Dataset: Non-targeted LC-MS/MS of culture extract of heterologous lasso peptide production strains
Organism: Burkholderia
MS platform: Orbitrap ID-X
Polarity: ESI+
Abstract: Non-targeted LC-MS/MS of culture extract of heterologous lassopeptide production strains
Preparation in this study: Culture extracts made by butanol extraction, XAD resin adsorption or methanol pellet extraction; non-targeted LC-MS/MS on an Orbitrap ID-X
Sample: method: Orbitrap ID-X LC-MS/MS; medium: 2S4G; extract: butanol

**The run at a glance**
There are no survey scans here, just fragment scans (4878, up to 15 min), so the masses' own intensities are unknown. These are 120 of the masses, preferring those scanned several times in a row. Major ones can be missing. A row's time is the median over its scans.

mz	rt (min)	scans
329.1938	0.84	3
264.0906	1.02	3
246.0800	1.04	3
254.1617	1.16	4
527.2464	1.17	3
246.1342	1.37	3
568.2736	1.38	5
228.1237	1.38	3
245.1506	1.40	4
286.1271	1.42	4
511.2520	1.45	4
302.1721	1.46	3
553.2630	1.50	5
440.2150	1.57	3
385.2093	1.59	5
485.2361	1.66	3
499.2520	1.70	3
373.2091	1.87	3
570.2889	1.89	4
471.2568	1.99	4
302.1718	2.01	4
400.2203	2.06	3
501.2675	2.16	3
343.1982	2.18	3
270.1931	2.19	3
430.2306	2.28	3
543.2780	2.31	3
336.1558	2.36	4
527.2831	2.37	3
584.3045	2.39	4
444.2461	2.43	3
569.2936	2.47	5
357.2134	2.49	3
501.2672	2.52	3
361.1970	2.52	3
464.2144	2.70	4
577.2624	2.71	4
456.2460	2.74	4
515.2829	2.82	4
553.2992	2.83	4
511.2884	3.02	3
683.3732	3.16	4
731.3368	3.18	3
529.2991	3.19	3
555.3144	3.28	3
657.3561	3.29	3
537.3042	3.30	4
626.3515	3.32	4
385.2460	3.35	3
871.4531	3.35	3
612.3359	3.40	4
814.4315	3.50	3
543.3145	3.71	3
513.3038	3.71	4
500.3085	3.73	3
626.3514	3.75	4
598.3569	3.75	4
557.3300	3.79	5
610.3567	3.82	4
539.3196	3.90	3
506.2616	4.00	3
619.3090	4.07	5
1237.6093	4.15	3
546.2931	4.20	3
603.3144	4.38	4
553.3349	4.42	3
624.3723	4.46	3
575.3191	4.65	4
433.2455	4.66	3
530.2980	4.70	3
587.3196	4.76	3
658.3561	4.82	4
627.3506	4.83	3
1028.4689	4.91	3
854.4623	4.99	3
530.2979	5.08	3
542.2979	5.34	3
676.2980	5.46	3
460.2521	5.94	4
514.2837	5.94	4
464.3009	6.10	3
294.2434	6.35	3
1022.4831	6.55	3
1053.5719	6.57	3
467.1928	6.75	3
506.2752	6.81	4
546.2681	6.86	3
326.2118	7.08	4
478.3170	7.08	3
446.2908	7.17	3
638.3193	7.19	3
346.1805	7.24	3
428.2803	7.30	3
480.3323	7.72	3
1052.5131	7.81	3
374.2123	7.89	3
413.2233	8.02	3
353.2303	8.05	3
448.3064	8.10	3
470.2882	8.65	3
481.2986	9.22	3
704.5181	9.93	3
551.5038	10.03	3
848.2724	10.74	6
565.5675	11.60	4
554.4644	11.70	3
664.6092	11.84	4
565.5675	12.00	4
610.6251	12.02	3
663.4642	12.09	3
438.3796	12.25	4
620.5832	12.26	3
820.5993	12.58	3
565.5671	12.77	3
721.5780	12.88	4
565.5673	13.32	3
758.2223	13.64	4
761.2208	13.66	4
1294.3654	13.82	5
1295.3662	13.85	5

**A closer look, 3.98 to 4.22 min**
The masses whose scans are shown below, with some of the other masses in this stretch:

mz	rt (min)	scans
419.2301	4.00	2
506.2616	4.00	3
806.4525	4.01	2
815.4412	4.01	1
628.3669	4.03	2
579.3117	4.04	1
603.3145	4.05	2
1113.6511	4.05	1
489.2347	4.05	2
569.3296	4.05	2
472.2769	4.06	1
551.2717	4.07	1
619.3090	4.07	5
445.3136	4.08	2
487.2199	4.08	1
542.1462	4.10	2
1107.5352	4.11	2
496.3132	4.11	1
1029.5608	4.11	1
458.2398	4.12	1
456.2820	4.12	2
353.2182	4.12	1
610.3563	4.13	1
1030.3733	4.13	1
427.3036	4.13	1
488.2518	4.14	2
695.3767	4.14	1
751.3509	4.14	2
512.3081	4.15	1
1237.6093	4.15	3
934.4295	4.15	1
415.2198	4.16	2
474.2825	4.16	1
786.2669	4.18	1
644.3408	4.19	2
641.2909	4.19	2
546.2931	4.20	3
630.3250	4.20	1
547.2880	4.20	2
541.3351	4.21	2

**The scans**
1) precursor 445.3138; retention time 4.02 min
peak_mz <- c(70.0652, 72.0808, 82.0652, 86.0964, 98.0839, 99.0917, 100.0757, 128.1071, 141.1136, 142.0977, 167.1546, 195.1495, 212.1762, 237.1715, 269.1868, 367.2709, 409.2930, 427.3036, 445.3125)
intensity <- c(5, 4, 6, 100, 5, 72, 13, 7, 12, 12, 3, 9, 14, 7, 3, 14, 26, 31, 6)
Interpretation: Assigned ions: 427.3036 C20H39N6O4+, 409.2930 C20H37N6O3+, 99.0917 C5H11N2+, 86.0964 C5H12N+. Likely formula C20H40N6O5 ([M+H]+, ion C20H41N6O5+). Estimated probability 0.98.

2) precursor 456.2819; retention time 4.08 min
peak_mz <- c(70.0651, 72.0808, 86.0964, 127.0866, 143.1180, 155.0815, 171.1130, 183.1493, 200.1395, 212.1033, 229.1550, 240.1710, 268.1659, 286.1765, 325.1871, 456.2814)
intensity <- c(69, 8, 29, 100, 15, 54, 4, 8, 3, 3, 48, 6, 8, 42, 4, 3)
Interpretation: Fragment formulas: 127.0866 C6H11N2O+, 70.0651 C4H8N+. [M+H]+ of C21H37N5O6; a weak lead is CCC(C)C(NC(=O)CNC(=O)C(CC(C)C)NC(=O)C1CCCN1C(=O)CN)C(=O)O or something close to it. Estimated probability 0.51.

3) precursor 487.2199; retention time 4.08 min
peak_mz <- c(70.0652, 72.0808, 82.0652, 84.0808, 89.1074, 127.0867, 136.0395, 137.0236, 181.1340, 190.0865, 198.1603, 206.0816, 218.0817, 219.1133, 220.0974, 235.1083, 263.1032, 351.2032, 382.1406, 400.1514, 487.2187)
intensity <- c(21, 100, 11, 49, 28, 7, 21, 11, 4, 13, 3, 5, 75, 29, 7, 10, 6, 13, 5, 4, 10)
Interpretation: Likely formula C24H30N4O7 ([M+H]+, ion C24H31N4O7+). Estimated probability 0.95. Class: Benzene and substituted derivatives.

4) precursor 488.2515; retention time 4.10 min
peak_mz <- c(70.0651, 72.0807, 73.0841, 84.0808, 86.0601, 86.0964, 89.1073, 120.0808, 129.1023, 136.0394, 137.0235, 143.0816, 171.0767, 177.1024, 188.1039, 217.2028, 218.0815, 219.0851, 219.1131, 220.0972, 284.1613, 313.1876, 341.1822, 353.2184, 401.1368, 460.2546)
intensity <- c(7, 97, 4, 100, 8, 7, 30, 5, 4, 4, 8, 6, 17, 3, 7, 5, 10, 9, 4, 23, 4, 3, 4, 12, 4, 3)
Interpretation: Likely formula C24H33N5O6 ([M+H]+, ion C24H34N5O6+). A better scan would help confirm this. Estimated probability 0.92.
Structure candidates for C24H33N5O6 [M+H]+, most likely first: CC(C)CC1NC(=O)CNC(=O)C2CC(O)CN2C(=O)C(Cc2ccccc2)NC(=O)CNC1=O (in silico) 8%; CCC(C)C1NC(=O)CNC(=O)C2CC(O)CN2C(=O)C(Cc2ccccc2)NC(=O)CNC1=O (in silico) 6%; something else 86%

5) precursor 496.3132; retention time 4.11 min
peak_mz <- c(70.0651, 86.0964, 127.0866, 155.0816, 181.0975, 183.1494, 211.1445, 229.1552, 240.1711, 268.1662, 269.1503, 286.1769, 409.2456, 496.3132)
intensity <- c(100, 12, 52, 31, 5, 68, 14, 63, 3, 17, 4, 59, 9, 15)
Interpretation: Assigned ions: 286.1769 C13H24N3O4+, 229.1552 C11H21N2O3+, 183.1494 C10H19N2O+, 70.0651 C4H8N+. Likely formula C24H41N5O6 ([M+H]+, ion C24H42N5O6+). Estimated probability 0.99. Class: Polypeptides.

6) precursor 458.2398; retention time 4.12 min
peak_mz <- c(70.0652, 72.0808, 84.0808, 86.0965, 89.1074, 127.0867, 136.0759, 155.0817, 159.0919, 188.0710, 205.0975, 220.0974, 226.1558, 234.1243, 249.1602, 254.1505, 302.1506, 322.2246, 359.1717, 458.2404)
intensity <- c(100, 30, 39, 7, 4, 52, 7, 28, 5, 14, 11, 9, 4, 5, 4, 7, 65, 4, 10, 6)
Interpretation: Assigned product ions: 302.1506 C16H20N3O3+, 127.0867 C6H11N2O+, 84.0808 C5H10N+, 70.0652 C4H8N+. Likely formula C23H31N5O5 ([M+H]+, ion C23H32N5O5+). Estimated probability 0.99. Class: Polypeptides.
Structure candidates for C23H31N5O5 [M+H]+, most likely first: CC(C)C(N)C(=O)NCC(=O)N1CCCC1C(=O)NC(Cc1c[nH]c2ccccc12)C(=O)O (in silico) 20%; something else 80%

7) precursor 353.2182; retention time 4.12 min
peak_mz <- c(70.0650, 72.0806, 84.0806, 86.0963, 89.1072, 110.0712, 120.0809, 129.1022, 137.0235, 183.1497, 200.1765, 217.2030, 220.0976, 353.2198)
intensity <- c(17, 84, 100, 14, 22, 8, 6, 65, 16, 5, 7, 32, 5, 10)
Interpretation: Fragments: 84.0806 C5H10N+, 72.0806 C4H10N+. Likely formula C17H28N4O4 ([M+H]+, ion C17H29N4O4+). Estimated probability 0.99.
Structure candidates for C17H28N4O4 [M+H]+, most likely first: NCCCCNC(=O)C(N)CCCCNC(=O)c1cccc(O)c1O (in silico) 13%; something else 87%

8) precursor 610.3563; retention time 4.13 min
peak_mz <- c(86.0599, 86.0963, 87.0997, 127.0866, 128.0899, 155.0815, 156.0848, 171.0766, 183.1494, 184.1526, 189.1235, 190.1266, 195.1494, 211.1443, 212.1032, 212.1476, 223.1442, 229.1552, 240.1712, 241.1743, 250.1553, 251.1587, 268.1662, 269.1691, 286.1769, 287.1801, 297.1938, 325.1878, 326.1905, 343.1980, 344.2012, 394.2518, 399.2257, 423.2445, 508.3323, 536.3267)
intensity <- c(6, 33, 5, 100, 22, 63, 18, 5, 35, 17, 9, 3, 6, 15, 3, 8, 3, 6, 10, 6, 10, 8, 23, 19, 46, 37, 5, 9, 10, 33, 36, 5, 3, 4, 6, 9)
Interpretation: Assigned ions: 287.1801 C22H23+, 183.1494 C10H19N2O+, 155.0815 C7H11N2O2+, 127.0866 C6H11N2O+. Likely formula C28H47N7O8 ([M+H]+, ion C28H48N7O8+). Estimated probability 0.92.

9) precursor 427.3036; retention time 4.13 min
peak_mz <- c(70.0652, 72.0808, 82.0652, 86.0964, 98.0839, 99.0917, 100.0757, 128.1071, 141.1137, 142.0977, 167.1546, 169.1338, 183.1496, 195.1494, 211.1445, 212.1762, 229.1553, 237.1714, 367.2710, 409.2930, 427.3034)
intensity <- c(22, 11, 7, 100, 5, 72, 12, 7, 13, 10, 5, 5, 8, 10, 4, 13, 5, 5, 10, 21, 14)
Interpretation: Comes out with scan 1, and the two masses fit one molecule, C20H40N6O5, as [M+H]+ there and [M+H-H2O]+ here. Without that clue: Level 2: leupeptin | C20H38N6O4 | [M+H]+ | CC(=O)NC(CC(C)C)C(=O)NC(CC(C)C)C(=O)NC(C=O)CCCN=C(N)N Stereochemistry is not determined.

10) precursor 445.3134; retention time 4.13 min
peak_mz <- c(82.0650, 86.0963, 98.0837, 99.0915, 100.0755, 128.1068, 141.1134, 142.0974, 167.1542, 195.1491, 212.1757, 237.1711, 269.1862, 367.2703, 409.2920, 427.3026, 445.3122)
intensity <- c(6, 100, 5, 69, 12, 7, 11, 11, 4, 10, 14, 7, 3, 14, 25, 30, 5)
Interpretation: Fragments: 99.0915 C5H11N2+, 86.0963 C5H12N+. Likely formula C20H40N6O5 ([M+H]+, ion C20H41N6O5+). Estimated probability 0.98. Class: Carboxylic acids and derivatives.

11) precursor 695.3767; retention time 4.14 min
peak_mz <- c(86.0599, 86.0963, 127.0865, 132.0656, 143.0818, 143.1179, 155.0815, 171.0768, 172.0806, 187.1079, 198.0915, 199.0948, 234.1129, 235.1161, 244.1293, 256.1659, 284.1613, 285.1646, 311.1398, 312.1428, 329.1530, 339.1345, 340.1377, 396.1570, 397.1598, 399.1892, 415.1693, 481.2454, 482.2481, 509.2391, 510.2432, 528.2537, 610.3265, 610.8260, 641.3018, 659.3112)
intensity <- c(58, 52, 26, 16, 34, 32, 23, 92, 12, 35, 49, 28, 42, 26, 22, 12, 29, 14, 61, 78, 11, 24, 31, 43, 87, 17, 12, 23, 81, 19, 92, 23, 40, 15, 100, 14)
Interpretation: By mass alone: 171.0768 C7H11N2O3+, 143.1179 C7H15N2O+, 143.0818 C6H11N2O2+, 86.0963 C5H12N+, 86.0599 C4H8NO+.

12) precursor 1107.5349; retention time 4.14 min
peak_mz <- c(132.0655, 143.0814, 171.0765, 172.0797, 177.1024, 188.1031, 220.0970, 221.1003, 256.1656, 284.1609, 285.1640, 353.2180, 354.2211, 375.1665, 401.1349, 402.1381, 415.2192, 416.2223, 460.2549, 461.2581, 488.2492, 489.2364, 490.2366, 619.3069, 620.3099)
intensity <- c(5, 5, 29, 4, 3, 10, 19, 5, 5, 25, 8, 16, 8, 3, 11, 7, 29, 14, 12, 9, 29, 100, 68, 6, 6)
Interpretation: By mass alone: 171.0765 C7H11N2O3+, 143.0814 C6H11N2O2+.

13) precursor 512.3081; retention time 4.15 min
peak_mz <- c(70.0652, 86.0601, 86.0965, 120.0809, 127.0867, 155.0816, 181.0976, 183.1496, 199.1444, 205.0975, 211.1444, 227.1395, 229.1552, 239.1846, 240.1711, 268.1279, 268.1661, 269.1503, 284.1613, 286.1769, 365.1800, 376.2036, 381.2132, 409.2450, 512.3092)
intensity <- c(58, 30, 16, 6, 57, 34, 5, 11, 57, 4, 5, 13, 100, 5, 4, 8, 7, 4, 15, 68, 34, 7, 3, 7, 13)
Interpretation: Fragments: 286.1769 C13H24N3O4+, 229.1552 C11H21N2O3+. Likely formula C24H41N5O7 ([M+H]+, ion C24H42N5O7+). Estimated probability 0.96.

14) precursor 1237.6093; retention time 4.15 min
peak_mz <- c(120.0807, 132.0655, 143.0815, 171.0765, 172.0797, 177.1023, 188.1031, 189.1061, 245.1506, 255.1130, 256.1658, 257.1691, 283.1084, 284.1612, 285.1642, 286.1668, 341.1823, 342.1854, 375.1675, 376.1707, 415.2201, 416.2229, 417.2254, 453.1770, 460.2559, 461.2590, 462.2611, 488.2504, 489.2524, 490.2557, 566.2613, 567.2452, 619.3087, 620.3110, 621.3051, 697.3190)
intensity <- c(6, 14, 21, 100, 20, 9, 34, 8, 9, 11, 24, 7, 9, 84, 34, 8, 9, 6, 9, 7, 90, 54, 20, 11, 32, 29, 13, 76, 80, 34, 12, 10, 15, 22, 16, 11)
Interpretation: Likely formula C29H42N6O9 ([2M+H]+, ion C58H85N12O18+). This ion alone may not settle the call. Estimated probability 0.87.

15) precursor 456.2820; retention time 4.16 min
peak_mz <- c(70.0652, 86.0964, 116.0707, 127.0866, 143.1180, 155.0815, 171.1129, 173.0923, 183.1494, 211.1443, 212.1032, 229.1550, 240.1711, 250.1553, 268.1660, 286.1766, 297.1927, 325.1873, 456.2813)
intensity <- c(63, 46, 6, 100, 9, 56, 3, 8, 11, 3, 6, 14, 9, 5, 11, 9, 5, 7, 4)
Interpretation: Peaks explained: 155.0815 C7H11N2O2+, 127.0866 C6H11N2O+, 86.0964 C5H12N+, 70.0652 C4H8N+. [M+H]+ of C21H37N5O6; a weak lead is CCC(C)C(NC(=O)CNC(=O)C(CC(C)C)NC(=O)C1CCCN1C(=O)CN)C(=O)O or something close to it. Estimated probability 0.50.

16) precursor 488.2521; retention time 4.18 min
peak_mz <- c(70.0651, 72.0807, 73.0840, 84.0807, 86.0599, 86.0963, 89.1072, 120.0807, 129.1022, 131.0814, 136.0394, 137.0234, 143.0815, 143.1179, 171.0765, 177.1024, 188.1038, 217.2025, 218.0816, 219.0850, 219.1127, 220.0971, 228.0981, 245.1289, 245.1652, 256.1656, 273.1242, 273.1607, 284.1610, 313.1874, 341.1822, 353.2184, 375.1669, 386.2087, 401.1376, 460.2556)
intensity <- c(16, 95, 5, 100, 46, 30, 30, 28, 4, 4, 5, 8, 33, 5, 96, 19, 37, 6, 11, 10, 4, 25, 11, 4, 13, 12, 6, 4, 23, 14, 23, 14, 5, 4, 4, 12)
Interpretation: Losses from the precursor: CO to 460.2556. Likely formula C24H33N5O6 ([M+H]+, ion C24H34N5O6+). A better scan would help confirm this. Estimated probability 0.77.
Structure candidates for C24H33N5O6 [M+H]+, most likely first: CC(C)CC1NC(=O)CNC(=O)C2CC(O)CN2C(=O)C(Cc2ccccc2)NC(=O)CNC1=O (in silico) 6%; CCC(C)C1NC(=O)CNC(=O)C2CC(O)CN2C(=O)C(Cc2ccccc2)NC(=O)CNC1=O (in silico) 5%; something else 89%

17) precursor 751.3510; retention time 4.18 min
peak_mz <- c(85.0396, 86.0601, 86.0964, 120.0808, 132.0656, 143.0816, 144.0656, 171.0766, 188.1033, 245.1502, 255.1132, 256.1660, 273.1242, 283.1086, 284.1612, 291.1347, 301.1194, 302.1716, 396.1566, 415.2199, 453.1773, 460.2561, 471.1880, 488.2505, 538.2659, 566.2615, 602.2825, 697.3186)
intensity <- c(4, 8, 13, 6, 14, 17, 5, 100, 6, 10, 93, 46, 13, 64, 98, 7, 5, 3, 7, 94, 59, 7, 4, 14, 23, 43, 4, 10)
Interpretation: Best ion formula, uncertain: C32H52N6NaO13+. This ion alone may not settle the call. Estimated probability 0.71.

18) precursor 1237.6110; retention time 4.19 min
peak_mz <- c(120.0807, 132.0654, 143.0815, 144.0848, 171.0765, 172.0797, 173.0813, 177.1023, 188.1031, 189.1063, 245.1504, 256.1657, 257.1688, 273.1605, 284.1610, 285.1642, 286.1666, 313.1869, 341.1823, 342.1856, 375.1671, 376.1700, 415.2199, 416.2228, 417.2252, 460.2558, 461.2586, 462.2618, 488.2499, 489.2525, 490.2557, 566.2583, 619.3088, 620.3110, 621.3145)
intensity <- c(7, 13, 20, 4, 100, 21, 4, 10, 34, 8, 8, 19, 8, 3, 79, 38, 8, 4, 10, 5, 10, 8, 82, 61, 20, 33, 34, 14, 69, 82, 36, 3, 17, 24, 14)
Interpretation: Likely formula C29H42N6O9 ([2M+H]+, ion C58H85N12O18+). This ion alone may not settle the call. Estimated probability 0.91.

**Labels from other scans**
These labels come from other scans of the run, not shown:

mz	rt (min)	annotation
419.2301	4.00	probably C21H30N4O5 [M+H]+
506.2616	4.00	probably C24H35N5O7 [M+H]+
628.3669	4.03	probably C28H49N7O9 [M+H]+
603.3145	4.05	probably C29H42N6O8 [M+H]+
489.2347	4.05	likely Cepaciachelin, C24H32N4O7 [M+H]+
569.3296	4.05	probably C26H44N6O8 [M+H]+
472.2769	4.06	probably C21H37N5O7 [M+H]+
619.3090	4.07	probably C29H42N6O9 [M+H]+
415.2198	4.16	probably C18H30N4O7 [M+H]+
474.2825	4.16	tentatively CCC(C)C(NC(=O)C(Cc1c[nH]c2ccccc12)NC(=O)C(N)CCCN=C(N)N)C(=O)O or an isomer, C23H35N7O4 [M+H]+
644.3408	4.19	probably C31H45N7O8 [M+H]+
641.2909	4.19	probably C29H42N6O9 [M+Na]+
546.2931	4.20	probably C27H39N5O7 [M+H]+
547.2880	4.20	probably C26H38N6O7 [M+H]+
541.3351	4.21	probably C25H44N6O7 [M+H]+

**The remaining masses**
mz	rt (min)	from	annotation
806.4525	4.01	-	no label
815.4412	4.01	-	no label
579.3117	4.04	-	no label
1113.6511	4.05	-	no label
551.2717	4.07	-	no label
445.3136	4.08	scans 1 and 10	probably C20H40N6O5 [M+H]+
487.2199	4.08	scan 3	probably C24H30N4O7 [M+H]+
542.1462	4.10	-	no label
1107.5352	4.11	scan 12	no label
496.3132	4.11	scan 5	probably C24H41N5O6 [M+H]+
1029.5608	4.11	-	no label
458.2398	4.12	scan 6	probably C23H31N5O5 [M+H]+
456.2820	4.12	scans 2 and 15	tentatively CCC(C)C(NC(=O)CNC(=O)C(CC(C)C)NC(=O)C1CCCN1C(=O)CN)C(=O)O or an isomer, C21H37N5O6 [M+H]+
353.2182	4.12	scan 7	probably C17H28N4O4 [M+H]+
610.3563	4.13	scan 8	probably C28H47N7O8 [M+H]+
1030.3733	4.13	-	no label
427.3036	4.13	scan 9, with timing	putatively leupeptin or an isomer, C20H38N6O4 [M+H]+, though it may just be [M+H-H2O]+ of the molecule that gives 445.3136 (C20H40N6O5)
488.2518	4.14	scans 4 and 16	probably C24H33N5O6 [M+H]+
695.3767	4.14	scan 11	no label
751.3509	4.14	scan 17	tentatively C32H52N6NaO13+
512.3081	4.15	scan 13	probably C24H41N5O7 [M+H]+
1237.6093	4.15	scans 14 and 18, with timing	probably [2M+H]+ of the molecule that gives 619.3090 (C29H42N6O9)
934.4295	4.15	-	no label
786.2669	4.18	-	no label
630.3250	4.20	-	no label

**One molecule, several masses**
- At 4.07 min, 2 masses probably come from one molecule, C29H42N6O9: 619.3090 [M+H]+ and 1237.6093 [2M+H]+.